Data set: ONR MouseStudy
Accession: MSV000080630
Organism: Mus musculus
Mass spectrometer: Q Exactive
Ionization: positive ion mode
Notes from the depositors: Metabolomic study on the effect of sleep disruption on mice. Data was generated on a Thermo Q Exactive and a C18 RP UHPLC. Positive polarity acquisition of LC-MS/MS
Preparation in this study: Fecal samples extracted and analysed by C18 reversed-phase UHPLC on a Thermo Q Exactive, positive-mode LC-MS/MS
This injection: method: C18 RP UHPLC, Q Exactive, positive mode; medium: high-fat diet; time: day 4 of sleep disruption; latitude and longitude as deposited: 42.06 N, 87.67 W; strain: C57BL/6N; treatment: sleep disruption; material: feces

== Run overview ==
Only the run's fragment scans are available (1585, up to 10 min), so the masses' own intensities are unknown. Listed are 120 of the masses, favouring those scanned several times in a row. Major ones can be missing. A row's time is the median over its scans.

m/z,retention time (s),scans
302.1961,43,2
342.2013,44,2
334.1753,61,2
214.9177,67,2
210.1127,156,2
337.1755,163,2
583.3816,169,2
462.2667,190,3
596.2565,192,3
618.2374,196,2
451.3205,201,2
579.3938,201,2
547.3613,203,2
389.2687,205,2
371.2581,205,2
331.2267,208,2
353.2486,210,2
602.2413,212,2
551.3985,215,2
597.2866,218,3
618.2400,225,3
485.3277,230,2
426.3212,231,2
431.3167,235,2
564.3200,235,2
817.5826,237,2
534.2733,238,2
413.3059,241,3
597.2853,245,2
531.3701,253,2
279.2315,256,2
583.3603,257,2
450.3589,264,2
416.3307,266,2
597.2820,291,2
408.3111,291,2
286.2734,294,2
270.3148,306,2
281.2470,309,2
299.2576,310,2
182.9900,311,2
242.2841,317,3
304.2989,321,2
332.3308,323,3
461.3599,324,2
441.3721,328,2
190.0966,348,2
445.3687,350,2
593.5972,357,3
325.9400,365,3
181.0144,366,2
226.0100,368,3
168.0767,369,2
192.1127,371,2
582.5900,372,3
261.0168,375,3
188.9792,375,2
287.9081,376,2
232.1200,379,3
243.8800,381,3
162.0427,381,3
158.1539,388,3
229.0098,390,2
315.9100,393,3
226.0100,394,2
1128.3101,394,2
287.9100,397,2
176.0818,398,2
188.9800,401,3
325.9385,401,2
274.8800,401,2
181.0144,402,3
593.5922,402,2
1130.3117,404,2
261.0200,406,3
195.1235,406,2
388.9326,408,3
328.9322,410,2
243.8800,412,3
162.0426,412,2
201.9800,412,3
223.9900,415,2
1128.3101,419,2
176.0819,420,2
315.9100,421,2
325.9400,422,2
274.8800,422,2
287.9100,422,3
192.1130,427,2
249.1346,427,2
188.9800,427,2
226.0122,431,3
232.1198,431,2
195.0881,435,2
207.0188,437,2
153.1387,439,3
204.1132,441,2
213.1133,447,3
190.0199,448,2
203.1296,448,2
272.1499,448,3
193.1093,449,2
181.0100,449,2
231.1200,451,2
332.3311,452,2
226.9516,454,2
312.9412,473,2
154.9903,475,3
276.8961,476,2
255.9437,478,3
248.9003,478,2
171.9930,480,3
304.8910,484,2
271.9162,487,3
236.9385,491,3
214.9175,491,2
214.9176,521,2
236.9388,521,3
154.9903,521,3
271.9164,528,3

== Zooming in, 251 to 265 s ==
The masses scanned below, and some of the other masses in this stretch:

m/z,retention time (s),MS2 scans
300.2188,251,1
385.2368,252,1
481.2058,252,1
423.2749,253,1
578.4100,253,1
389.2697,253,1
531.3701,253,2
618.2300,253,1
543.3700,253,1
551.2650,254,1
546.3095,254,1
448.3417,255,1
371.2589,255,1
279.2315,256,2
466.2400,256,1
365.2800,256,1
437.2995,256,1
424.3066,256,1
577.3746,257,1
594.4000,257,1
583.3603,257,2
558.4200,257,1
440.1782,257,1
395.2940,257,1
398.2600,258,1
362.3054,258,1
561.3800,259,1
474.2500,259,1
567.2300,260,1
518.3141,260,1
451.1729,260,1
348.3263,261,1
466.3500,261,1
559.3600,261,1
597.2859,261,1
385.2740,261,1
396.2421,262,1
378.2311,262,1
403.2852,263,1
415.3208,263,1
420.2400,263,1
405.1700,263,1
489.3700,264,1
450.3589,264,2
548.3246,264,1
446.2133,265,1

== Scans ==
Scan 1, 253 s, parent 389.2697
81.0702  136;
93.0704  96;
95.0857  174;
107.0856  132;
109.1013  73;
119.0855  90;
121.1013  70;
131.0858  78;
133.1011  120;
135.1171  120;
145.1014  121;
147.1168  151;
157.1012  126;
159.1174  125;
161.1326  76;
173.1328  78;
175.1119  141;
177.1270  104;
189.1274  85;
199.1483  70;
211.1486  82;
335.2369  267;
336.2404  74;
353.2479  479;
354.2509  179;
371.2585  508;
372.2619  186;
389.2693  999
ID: [M+H]+ of C24H36O4; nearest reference CC(CCC(=O)O)C1CCC2C3CC(=O)C4CC(=O)CCC4(C)C3CCC12C, or a close isomer.
Assigned peaks:
- 95.0857 = C7H11+
- 107.0856 = C8H11+
- 119.0855 = C9H11+
- 121.1013 = C9H13+
- 131.0858 = C10H11+
- 133.1011 = C10H13+
- 135.1171 = C10H15+
- 145.1014 = C11H13+
- 147.1168 = C11H15+
- 157.1012 = C12H13+
- 159.1174 = C12H15+
- 161.1326 = C12H17+
- 173.1328 = C13H17+
- 175.1119 = C12H15O+
- 177.1270 = C12H17O+
- 189.1274 = C13H17O+
- 199.1483 = C15H19+
- 211.1486 = C16H19+
- 335.2369 = C24H31O+ loss of 3 H2O
- 353.2479 = C24H33O2+ loss of 2 H2O
- 371.2585 = C24H35O3+ loss of H2O
- 389.2693 = precursor

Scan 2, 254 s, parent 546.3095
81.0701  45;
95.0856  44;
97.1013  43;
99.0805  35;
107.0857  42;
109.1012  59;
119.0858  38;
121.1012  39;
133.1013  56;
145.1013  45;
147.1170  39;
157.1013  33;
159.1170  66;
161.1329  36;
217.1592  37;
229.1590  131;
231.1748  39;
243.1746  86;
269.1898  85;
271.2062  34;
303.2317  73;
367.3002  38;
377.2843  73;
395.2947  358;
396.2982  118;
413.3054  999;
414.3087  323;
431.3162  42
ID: Tentative composition C27H48NO8S+.

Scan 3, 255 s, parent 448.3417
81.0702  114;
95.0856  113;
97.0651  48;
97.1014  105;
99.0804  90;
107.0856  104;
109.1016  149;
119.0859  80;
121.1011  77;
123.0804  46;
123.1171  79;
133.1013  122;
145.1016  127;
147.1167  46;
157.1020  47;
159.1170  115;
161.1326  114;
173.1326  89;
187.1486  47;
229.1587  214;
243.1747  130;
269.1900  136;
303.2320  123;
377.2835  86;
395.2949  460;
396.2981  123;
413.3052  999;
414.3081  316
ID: Tentatively CC(CCCC(C)C1CCC2C3C(O)CC4=CC(=O)CCC4(C)C3CCC12C)C(=O)O or a related isomer (C27H42O4, [M+NH4]+). Estimated probability 0.58.
Assigned peaks:
- 81.0702 = C6H9+
- 95.0856 = C7H11+
- 97.0651 = C6H9O+
- 97.1014 = C7H13+
- 99.0804 = C6H11O+
- 107.0856 = C8H11+
- 109.1016 = C8H13+
- 119.0859 = C9H11+
- 121.1011 = C9H13+
- 123.0804 = C8H11O+
- 123.1171 = C9H15+
- 133.1013 = C10H13+
- 145.1016 = C11H13+
- 147.1167 = C11H15+
- 157.1020 = C12H13+
- 159.1170 = C12H15+
- 161.1326 = C12H17+
- 173.1326 = C13H17+
- 187.1486 = C14H19+
- 229.1587 = C16H21O+
- 243.1747 = C17H23O+
- 303.2320 = C20H31O2+
- 377.2835 = C27H37O+
- 395.2949 = C27H39O2+ loss of 2 H2O + NH3
- 413.3052 = C27H41O3+ loss of H2O + NH3
Chance of each structure for C27H42O4 [M+NH4]+:
- CC(CCCC(C)C1CCC2C3C(O)CC4=CC(=O)CCC4(C)C3CCC12C)C(=O)O 0.28
- none of these 0.72

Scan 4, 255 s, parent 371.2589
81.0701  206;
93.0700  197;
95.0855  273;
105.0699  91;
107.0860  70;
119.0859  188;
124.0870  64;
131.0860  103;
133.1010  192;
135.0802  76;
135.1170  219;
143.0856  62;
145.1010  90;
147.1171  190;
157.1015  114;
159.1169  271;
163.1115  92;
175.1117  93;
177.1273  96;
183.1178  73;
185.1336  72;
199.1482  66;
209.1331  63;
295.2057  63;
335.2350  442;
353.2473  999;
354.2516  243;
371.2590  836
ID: Comes out with scan 1, and together they fit one molecule, C24H36O4, as [M+H]+ there and [M+H-H2O]+ here. So this ion is probably C24H35O3+.
Assigned peaks:
- 81.0701 = C6H9+
- 93.0700 = C7H9+
- 95.0855 = C7H11+
- 105.0699 = C8H9+
- 107.0860 = C8H11+
- 119.0859 = C9H11+
- 131.0860 = C10H11+
- 133.1010 = C10H13+
- 135.1170 = C10H15+
- 143.0856 = C11H11+
- 145.1010 = C11H13+
- 147.1171 = C11H15+
- 157.1015 = C12H13+
- 159.1169 = C12H15+
- 163.1115 = C11H15O+
- 175.1117 = C12H15O+
- 177.1273 = C12H17O+
- 183.1178 = C14H15+
- 185.1336 = C14H17+
- 199.1482 = C15H19+
- 335.2350 = C24H31O+ loss of 2 H2O
- 353.2473 = C24H33O2+ loss of H2O
- 371.2590 = precursor

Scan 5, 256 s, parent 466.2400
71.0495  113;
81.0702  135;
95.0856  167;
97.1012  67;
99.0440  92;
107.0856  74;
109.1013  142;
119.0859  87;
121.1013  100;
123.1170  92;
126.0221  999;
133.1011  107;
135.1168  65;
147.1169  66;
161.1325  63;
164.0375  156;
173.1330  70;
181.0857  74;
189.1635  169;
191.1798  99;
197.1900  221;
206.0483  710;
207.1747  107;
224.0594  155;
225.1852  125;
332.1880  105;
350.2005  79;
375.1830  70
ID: Fragments with one fitting formula: 173.1330 C13H17+, 161.1325 C12H17+, 147.1169 C11H15+, 135.1168 C10H15+, 133.1011 C10H13+, 123.1170 C9H15+, 121.1013 C9H13+, 119.0859 C9H11+, 109.1013 C8H13+, 107.0856 C8H11+, 97.1012 C7H13+, 95.0856 C7H11+, 81.0702 C6H9+.

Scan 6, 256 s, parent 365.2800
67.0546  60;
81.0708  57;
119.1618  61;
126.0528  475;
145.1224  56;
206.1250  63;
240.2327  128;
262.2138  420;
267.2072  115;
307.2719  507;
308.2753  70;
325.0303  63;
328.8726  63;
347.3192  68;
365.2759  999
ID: [M+Na]+ of C19H38N2O3: Lauramidopropyl betaine, CCCCCCCCCCCC(=O)NCCC[N+](C)(C)CC(=O)[O-], or an isomer much like it. Estimated probability 0.90.
Assigned peaks:
- 67.0546 = C5H7+
- 81.0708 = C6H9+
- 126.0528 = C4H9NNaO2+
- 145.1224 = C8H17O2+
- 240.2327 = C15H30NO+
- 262.2138 = C15H29NNaO+
- 307.2719 = C17H36N2NaO+ loss of C2H2O2
- 365.2759 = precursor

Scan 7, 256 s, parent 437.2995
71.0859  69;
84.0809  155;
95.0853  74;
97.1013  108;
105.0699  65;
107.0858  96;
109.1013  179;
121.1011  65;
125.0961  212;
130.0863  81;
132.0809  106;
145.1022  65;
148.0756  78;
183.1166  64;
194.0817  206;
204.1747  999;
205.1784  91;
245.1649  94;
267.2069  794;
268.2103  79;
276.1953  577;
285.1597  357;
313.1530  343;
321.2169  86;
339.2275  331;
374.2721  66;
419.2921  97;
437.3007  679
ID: Tentative composition C24H41N2O5+. Estimated probability 0.64.
Assigned peaks:
- 71.0859 = C5H11+
- 84.0809 = C5H10N+
- 95.0853 = C7H11+
- 97.1013 = C7H13+
- 105.0699 = C8H9+
- 107.0858 = C8H11+
- 109.1013 = C8H13+
- 121.1011 = C9H13+
- 125.0961 = C8H13O+
- 130.0863 = C6H12NO2+
- 132.0809 = C9H10N+
- 145.1022 = C11H13+
- 148.0756 = C9H10NO+
- 183.1166 = C14H15+
- 194.0817 = C10H12NO3+
- 204.1747 = C14H22N+
- 245.1649 = C15H21N2O+
- 267.2069 = C15H27N2O2+
- 276.1953 = C17H26NO2+
- 321.2169 = C18H29N2O3+
- 339.2275 = C18H31N2O4+ loss of C6H10O
- 419.2921 = C24H39N2O4+ loss of H2O
- 437.3007 = precursor

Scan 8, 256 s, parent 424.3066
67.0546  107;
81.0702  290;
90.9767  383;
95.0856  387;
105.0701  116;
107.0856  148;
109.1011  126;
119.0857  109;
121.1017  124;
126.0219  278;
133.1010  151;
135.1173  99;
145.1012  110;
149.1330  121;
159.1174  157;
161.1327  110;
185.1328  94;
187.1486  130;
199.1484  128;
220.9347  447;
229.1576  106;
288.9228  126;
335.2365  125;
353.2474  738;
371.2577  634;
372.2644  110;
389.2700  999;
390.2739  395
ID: C24H42NO5+; most likely C24H38O5 as [M+NH4]+. No structure assigned. Estimated probability 1.00.
Assigned peaks:
- 67.0546 = C5H7+
- 81.0702 = C6H9+
- 95.0856 = C7H11+
- 105.0701 = C8H9+
- 107.0856 = C8H11+
- 109.1011 = C8H13+
- 119.0857 = C9H11+
- 121.1017 = C9H13+
- 133.1010 = C10H13+
- 135.1173 = C10H15+
- 145.1012 = C11H13+
- 149.1330 = C11H17+
- 159.1174 = C12H15+
- 161.1327 = C12H17+
- 185.1328 = C14H17+
- 187.1486 = C14H19+
- 199.1484 = C15H19+
- 229.1576 = C16H21O+
- 335.2365 = C24H31O+
- 353.2474 = C24H33O2+
- 371.2577 = C24H35O3+ loss of 2 H2O + NH3
- 372.2644 = C24H36O3+•
- 389.2700 = C24H37O4+ loss of H2O + NH3
Chance of each structure for C24H38O5 [M+NH4]+:
- 3-Dehydrocholic acid, CC(CCC(=O)O)C1CCC2C3C(O)CC4CC(=O)CCC4(C)C3CC(O)C12C 0.17
- 3alpha,9alpha-Dihydroxy-11-oxo-5beta-cholan-24-oic Acid, CC(CCC(=O)O)C1CCC2C3CCC4CC(O)CCC4(C)C3(O)C(=O)CC12C 0.06
- 2beta,3beta-Dihydroxy-6-oxo-5alpha-cholan-24-oic Acid, CC(CCC(=O)O)C1CCC2C3CC(=O)C4CC(O)C(O)CC4(C)C3CCC12C 0.06
- CC(CCC(=O)O)C1CCC2C3OC(=O)CC4CC(O)CCC4(C)C3CCC12C 0.05
- CC(CCC(=O)O)C1CCC2C3C(O)C(=O)C4CC(O)CCC4(C)C3CCC12C 0.04
- none of these 0.62

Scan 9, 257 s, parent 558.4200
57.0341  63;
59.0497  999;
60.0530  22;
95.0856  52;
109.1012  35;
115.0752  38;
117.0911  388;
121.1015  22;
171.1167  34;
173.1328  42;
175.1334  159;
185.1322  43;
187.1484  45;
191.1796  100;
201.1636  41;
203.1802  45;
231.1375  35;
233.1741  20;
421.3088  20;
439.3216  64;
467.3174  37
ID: [M+NH4]+ of C27H56O10, probably PPG (9), CC(O)COC(C)COC(C)COC(C)COC(C)COC(C)COC(C)COC(C)COC(C)CO. Estimated probability 0.87.
Assigned peaks:
- 57.0341 = C3H5O+
- 59.0497 = C3H7O+
- 95.0856 = C7H11+
- 117.0911 = C6H13O2+
- 173.1328 = C13H17+
- 175.1334 = C9H19O3+
- 185.1322 = C14H17+
- 187.1484 = C14H19+
- 191.1796 = C14H23+
- 201.1636 = C15H21+
- 203.1802 = C15H23+
Chance of each structure for C27H56O10 [M+NH4]+:
- PPG (9), CC(O)COC(C)COC(C)COC(C)COC(C)COC(C)COC(C)COC(C)COC(C)CO 0.87
- none of these 0.13

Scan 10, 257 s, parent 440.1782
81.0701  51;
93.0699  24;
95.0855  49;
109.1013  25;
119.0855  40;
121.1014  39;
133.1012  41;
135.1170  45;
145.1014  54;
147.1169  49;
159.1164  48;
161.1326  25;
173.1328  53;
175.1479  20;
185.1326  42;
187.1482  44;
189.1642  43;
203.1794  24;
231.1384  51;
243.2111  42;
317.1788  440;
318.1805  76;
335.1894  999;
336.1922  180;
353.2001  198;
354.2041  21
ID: Fragments with one fitting formula: 173.1328 C13H17+, 145.1014 C11H13+, 81.0701 C6H9+.

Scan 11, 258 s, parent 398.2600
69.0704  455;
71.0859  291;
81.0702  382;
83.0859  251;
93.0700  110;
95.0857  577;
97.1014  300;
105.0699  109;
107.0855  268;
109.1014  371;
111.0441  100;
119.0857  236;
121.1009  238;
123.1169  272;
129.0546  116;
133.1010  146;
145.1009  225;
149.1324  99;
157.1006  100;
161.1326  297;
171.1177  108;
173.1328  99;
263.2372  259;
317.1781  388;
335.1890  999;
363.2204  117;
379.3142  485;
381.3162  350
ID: Fragments with one fitting formula: 173.1328 C13H17+, 171.1177 C13H15+, 161.1326 C12H17+, 149.1324 C11H17+, 145.1009 C11H13+, 133.1010 C10H13+, 123.1169 C9H15+, 121.1009 C9H13+, 119.0857 C9H11+, 109.1014 C8H13+, 107.0855 C8H11+, 105.0699 C8H9+, 97.1014 C7H13+, 95.0857 C7H11+, 93.0700 C7H9+, 83.0859 C6H11+, 81.0702 C6H9+, 71.0859 C5H11+, 69.0704 C5H9+.

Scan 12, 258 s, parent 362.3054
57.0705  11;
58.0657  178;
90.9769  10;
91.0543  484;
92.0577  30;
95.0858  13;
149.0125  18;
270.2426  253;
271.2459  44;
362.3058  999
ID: [M]+ of C23H40NO2; probably C[N+](C)(CCCCCCCCCCCCCC(=O)O)Cc1ccccc1 or a near isomer. Estimated probability 0.77.
Assigned peaks:
- 58.0657 = C3H8N+
- 91.0543 = C7H7+
- 270.2426 = C16H32NO2+ loss of C7H8
- 362.3058 = precursor

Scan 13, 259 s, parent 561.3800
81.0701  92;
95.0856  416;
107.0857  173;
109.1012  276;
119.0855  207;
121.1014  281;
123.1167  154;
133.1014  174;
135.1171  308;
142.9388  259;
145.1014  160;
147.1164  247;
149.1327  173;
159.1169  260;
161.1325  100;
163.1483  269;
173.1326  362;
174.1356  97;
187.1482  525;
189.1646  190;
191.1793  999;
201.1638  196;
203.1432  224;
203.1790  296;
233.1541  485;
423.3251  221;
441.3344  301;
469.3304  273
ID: Tentative composition C33H53O7+. Estimated probability 0.69.
Assigned peaks:
- 81.0701 = C6H9+
- 95.0856 = C7H11+
- 107.0857 = C8H11+
- 109.1012 = C8H13+
- 119.0855 = C9H11+
- 121.1014 = C9H13+
- 123.1167 = C9H15+
- 133.1014 = C10H13+
- 135.1171 = C10H15+
- 145.1014 = C11H13+
- 147.1164 = C11H15+
- 149.1327 = C11H17+
- 159.1169 = C12H15+
- 161.1325 = C12H17+
- 163.1483 = C12H19+
- 173.1326 = C13H17+
- 187.1482 = C14H19+
- 189.1646 = C14H21+
- 191.1793 = C14H23+
- 201.1638 = C15H21+
- 203.1432 = C14H19O+
- 203.1790 = C15H23+
- 233.1541 = C15H21O2+
- 423.3251 = C29H43O2+
- 441.3344 = C29H45O3+
- 469.3304 = C30H45O4+ loss of C3H8O3

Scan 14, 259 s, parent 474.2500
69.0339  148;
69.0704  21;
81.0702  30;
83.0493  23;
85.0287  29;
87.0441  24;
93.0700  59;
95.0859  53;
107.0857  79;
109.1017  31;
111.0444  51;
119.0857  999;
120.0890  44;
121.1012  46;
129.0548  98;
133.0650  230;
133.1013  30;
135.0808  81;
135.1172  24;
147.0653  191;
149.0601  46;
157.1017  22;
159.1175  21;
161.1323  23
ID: Fragments with one fitting formula: 119.0857 C9H11+, 107.0857 C8H11+, 95.0859 C7H11+, 93.0700 C7H9+. Candidate ion formulas, none certain: C26H36NO7+ 0.38.

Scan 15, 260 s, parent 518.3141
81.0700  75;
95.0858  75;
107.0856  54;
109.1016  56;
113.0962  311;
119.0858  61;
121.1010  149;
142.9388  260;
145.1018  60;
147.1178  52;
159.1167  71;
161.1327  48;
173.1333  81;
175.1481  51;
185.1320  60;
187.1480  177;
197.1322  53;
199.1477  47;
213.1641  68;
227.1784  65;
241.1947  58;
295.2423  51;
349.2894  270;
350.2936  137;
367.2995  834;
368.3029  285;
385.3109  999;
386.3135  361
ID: Tentative composition C26H48NO7S+. A better scan would help confirm this.

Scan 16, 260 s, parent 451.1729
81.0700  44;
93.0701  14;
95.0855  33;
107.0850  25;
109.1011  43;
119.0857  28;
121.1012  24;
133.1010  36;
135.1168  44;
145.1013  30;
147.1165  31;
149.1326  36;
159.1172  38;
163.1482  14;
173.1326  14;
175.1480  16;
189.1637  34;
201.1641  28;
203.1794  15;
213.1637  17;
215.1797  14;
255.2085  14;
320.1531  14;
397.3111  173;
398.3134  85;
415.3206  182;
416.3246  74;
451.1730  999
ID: Tentative composition C24H28NaO7+. This ion alone may not settle the call.

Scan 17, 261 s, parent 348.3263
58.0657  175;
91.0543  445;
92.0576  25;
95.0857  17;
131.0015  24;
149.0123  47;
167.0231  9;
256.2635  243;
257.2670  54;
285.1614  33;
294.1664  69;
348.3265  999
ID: C23H42NO+; most likely C23H42NO as [M]+. No structure assigned. Estimated probability 0.85.
Assigned peaks:
- 58.0657 = C3H8N+
- 91.0543 = C7H7+
- 256.2635 = C16H34NO+ loss of C7H8
- 348.3265 = precursor
Chance of each structure for C23H42NO [M]+:
- CCCCCCCCCCCCC(O)C[N+](C)(C)Cc1ccccc1 (in silico) 0.16
- none of these 0.84

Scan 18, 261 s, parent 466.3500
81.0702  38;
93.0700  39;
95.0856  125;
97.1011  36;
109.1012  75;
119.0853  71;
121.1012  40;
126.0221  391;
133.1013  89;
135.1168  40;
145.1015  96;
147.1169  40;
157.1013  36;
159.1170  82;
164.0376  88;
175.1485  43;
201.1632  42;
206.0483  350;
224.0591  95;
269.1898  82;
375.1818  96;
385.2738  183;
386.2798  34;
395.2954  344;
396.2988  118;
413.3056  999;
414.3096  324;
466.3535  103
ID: C27H48NO5+; most likely C27H44O5 as [M+NH4]+. No structure assigned. Estimated probability 0.88. Class: Steroids and steroid derivatives.
Assigned peaks:
- 95.0856 = C7H11+
- 109.1012 = C8H13+
- 119.0853 = C9H11+
- 121.1012 = C9H13+
- 133.1013 = C10H13+
- 145.1015 = C11H13+
- 147.1169 = C11H15+
- 159.1170 = C12H15+
- 175.1485 = C13H19+
- 201.1632 = C15H21+
- 385.2738 = C25H37O3+
- 395.2954 = C27H39O2+
- 413.3056 = C27H41O3+ loss of 2 H2O + NH3
- 466.3535 = precursor
Chance of each structure for C27H44O5 [M+NH4]+:
- 7beta,12alpha-Dihydroxy-3-oxo-5beta-cholestan-26-oic acid, CC(CCCC(C)C1CCC2C3C(O)CC4CC(=O)CCC4(C)C3CC(O)C12C)C(=O)O 0.15
- CC(CCC(O)C(C)C(=O)O)C1CCC2C3C(O)C=C4CC(O)CCC4(C)C3CCC12C 0.08
- C=CCC1C(O)C2C(CC(O)C3(C)C(C(C)CCC(=O)O)CCC23)C2(C)CCC(O)CC12 0.07
- none of these 0.70

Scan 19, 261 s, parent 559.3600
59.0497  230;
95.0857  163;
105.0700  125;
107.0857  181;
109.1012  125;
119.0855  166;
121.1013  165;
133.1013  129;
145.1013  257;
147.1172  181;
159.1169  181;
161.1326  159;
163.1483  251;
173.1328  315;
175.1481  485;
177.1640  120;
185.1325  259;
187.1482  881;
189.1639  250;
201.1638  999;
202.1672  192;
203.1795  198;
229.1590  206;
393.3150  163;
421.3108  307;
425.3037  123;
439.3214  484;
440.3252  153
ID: C33H51O7+; most likely C33H50O7 as [M+H]+. No structure assigned. Estimated probability 0.88. Class: Prenol lipids.
Assigned peaks:
- 59.0497 = C3H7O+
- 95.0857 = C7H11+
- 105.0700 = C8H9+
- 107.0857 = C8H11+
- 109.1012 = C8H13+
- 119.0855 = C9H11+
- 121.1013 = C9H13+
- 133.1013 = C10H13+
- 145.1013 = C11H13+
- 147.1172 = C11H15+
- 159.1169 = C12H15+
- 161.1326 = C12H17+
- 163.1483 = C12H19+
- 173.1328 = C13H17+
- 175.1481 = C13H19+
- 177.1640 = C13H21+
- 185.1325 = C14H17+
- 187.1482 = C14H19+
- 189.1639 = C14H21+
- 201.1638 = C15H21+
- 203.1795 = C15H23+
- 229.1590 = C16H21O+
- 393.3150 = C28H41O+
- 421.3108 = C29H41O2+
- 425.3037 = C28H41O3+
- 439.3214 = C29H43O3+

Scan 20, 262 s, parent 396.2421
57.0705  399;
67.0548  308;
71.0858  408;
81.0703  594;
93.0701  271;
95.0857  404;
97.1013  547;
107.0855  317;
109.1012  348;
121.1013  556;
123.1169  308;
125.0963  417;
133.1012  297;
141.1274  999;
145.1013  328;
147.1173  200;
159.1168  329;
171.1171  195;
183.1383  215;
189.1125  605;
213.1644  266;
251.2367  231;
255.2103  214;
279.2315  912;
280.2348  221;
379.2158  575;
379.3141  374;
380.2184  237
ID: Tentative composition C18H38NO6S+. Estimated probability 0.65.
Assigned peaks:
- 57.0705 = C4H9+
- 67.0548 = C5H7+
- 71.0858 = C5H11+
- 81.0703 = C6H9+
- 93.0701 = C7H9+
- 95.0857 = C7H11+
- 97.1013 = C7H13+
- 107.0855 = C8H11+
- 109.1012 = C8H13+
- 121.1013 = C9H13+
- 123.1169 = C9H15+
- 125.0963 = C8H13O+
- 133.1012 = C10H13+
- 141.1274 = C9H17O+
- 145.1013 = C11H13+
- 147.1173 = C11H15+
- 159.1168 = C12H15+
- 171.1171 = C13H15+
- 183.1383 = C11H19O2+
- 189.1125 = C9H17O4+
- 213.1644 = C16H21+
- 251.2367 = C17H31O+
- 379.2158 = C18H35O6S+ loss of NH3
Chance of each structure for C18H34O6S [M+NH4]+:
- CCCCCCCCC(=O)C(CCCCCCCC(=O)O)S(=O)(=O)O (in silico) 0.12
- 8-(3-octyloxiran-2-yl)-8-sulfooctanoic acid, CCCCCCCCC1OC1C(CCCCCCC(=O)O)S(=O)(=O)O 0.07
- 9-(3-heptyloxiran-2-yl)-9-sulfononanoic acid, CCCCCCCC1OC1C(CCCCCCCC(=O)O)S(=O)(=O)O 0.04
- none of these 0.77

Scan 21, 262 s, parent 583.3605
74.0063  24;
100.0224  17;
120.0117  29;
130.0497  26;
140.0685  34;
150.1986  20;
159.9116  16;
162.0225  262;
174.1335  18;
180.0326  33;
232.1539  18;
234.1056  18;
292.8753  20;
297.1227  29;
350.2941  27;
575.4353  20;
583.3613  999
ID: Tentative composition C33H52NaO7+. This ion alone may not settle the call.

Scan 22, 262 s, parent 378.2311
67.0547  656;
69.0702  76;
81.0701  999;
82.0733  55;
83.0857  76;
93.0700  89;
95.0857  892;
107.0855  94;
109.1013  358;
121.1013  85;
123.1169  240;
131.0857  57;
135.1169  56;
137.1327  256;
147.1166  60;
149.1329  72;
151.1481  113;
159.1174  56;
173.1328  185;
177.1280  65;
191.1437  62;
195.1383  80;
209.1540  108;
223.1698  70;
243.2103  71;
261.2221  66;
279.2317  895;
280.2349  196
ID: C18H36NO5S+; most likely C18H32O5S as [M+NH4]+. No structure assigned. Estimated probability 0.81.
Assigned peaks:
- 67.0547 = C5H7+
- 69.0702 = C5H9+
- 81.0701 = C6H9+
- 83.0857 = C6H11+
- 93.0700 = C7H9+
- 95.0857 = C7H11+
- 107.0855 = C8H11+
- 109.1013 = C8H13+
- 121.1013 = C9H13+
- 123.1169 = C9H15+
- 131.0857 = C10H11+
- 135.1169 = C10H15+
- 137.1327 = C10H17+
- 147.1166 = C11H15+
- 149.1329 = C11H17+
- 151.1481 = C11H19+
- 159.1174 = C12H15+
- 173.1328 = C13H17+
- 177.1280 = C12H17O+
- 191.1437 = C13H19O+
- 195.1383 = C12H19O2+
- 209.1540 = C13H21O2+
- 223.1698 = C14H23O2+
- 279.2317 = C18H31O2+

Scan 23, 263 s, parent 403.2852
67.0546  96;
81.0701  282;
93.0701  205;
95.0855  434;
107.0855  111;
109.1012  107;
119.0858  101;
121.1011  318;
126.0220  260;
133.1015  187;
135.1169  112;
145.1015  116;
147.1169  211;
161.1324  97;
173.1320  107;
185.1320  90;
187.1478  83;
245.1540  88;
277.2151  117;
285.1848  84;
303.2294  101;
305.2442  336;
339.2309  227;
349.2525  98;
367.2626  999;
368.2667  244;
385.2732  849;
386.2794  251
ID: Composition C25H39O4+; not identified further. Estimated probability 1.00.
Assigned peaks:
- 67.0546 = C5H7+
- 81.0701 = C6H9+
- 93.0701 = C7H9+
- 95.0855 = C7H11+
- 107.0855 = C8H11+
- 109.1012 = C8H13+
- 119.0858 = C9H11+
- 121.1011 = C9H13+
- 133.1015 = C10H13+
- 135.1169 = C10H15+
- 145.1015 = C11H13+
- 147.1169 = C11H15+
- 161.1324 = C12H17+
- 173.1320 = C13H17+
- 185.1320 = C14H17+
- 187.1478 = C14H19+
- 245.1540 = C16H21O2+
- 277.2151 = C18H29O2+
- 285.1848 = C19H25O2+
- 339.2309 = C23H31O2+
- 349.2525 = C25H33O+ loss of 3 H2O
- 367.2626 = C25H35O2+ loss of 2 H2O
- 385.2732 = C25H37O3+ loss of H2O

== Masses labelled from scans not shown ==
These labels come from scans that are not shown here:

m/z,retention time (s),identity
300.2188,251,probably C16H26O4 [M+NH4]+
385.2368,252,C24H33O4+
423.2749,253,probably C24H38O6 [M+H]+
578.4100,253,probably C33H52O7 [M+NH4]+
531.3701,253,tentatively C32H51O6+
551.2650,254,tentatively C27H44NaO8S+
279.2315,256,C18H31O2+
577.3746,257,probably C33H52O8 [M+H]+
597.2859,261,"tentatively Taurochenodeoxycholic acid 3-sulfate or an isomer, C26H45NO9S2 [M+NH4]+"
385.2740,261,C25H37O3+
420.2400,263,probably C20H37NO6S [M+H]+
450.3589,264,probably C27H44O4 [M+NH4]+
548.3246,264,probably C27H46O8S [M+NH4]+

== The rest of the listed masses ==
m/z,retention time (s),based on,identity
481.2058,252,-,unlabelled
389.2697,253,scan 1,"tentatively CC(CCC(=O)O)C1CCC2C3CC(=O)C4CC(=O)CCC4(C)C3CCC12C or an isomer, C24H36O4 [M+H]+"
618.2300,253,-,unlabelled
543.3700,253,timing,probably [M+H-H2O]+ of the molecule that gives 578.4100 (C33H52O7)
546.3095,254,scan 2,tentatively C27H48NO8S+
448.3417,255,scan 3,"tentatively CC(CCCC(C)C1CCC2C3C(O)CC4=CC(=O)CCC4(C)C3CCC12C)C(=O)O or an isomer, C27H42O4 [M+NH4]+"
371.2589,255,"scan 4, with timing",probably [M+H-H2O]+ of the molecule that gives 389.2697 (C24H36O4)
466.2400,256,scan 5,unlabelled
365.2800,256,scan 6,"Lauramidopropyl betaine or an isomer, C19H38N2O3 [M+Na]+, usually a lab contaminant"
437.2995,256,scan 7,tentatively C24H41N2O5+
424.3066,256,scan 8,probably C24H38O5 [M+NH4]+
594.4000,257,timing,probably [M+NH4]+ of the molecule that gives 577.3746 (C33H52O8)
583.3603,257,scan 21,tentatively C33H52NaO7+
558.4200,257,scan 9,"likely PPG (9), C27H56O10 [M+NH4]+, usually a lab contaminant"
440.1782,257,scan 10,unlabelled
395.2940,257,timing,probably [M+H-2H2O]+ of the molecule that gives 448.3417 (C27H42O4)
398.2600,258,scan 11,unlabelled
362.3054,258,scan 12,"likely C[N+](C)(CCCCCCCCCCCCCC(=O)O)Cc1ccccc1 or an isomer, C23H40NO2 [M]+"
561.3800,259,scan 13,tentatively C33H53O7+
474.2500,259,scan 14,unlabelled
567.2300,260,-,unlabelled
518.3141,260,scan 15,tentatively C26H48NO7S+
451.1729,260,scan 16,tentatively C24H28NaO7+
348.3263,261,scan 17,probably C23H42NO [M]+
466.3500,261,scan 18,probably C27H44O5 [M+NH4]+
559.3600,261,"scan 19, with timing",probably [M+H-H2O]+ of the molecule that gives 577.3746 (C33H52O8)
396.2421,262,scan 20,tentatively C18H38NO6S+
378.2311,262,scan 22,probably C18H32O5S [M+NH4]+
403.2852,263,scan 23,C25H39O4+
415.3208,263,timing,probably [M+H-H2O]+ of the molecule that gives 450.3589 (C27H44O4)
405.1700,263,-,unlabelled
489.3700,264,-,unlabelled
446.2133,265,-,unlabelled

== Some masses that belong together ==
- At 253 s, 2 masses probably come from one molecule, C33H52O7: 578.4100 [M+NH4]+ and 543.3700 [M+H-H2O]+.
- At 253 s, 2 masses probably come from one molecule, tentatively CC(CCC(=O)O)C1CCC2C3CC(=O)C4CC(=O)CCC4(C)C3CCC12C or an isomer (C24H36O4): 389.2697 [M+H]+ and 371.2589 [M+H-H2O]+.
- At 255 s, 2 masses probably come from one molecule, tentatively CC(CCCC(C)C1CCC2C3C(O)CC4=CC(=O)CCC4(C)C3CCC12C)C(=O)O or an isomer (C27H42O4): 448.3417 [M+NH4]+ and 395.2940 [M+H-2H2O]+.
- At 257 s, 3 masses probably come from one molecule, C33H52O8: 577.3746 [M+H]+, 594.4000 [M+NH4]+ and 559.3600 [M+H-H2O]+.
- At 264 s, 2 masses probably come from one molecule, C27H44O4: 450.3589 [M+NH4]+ and 415.3208 [M+H-H2O]+.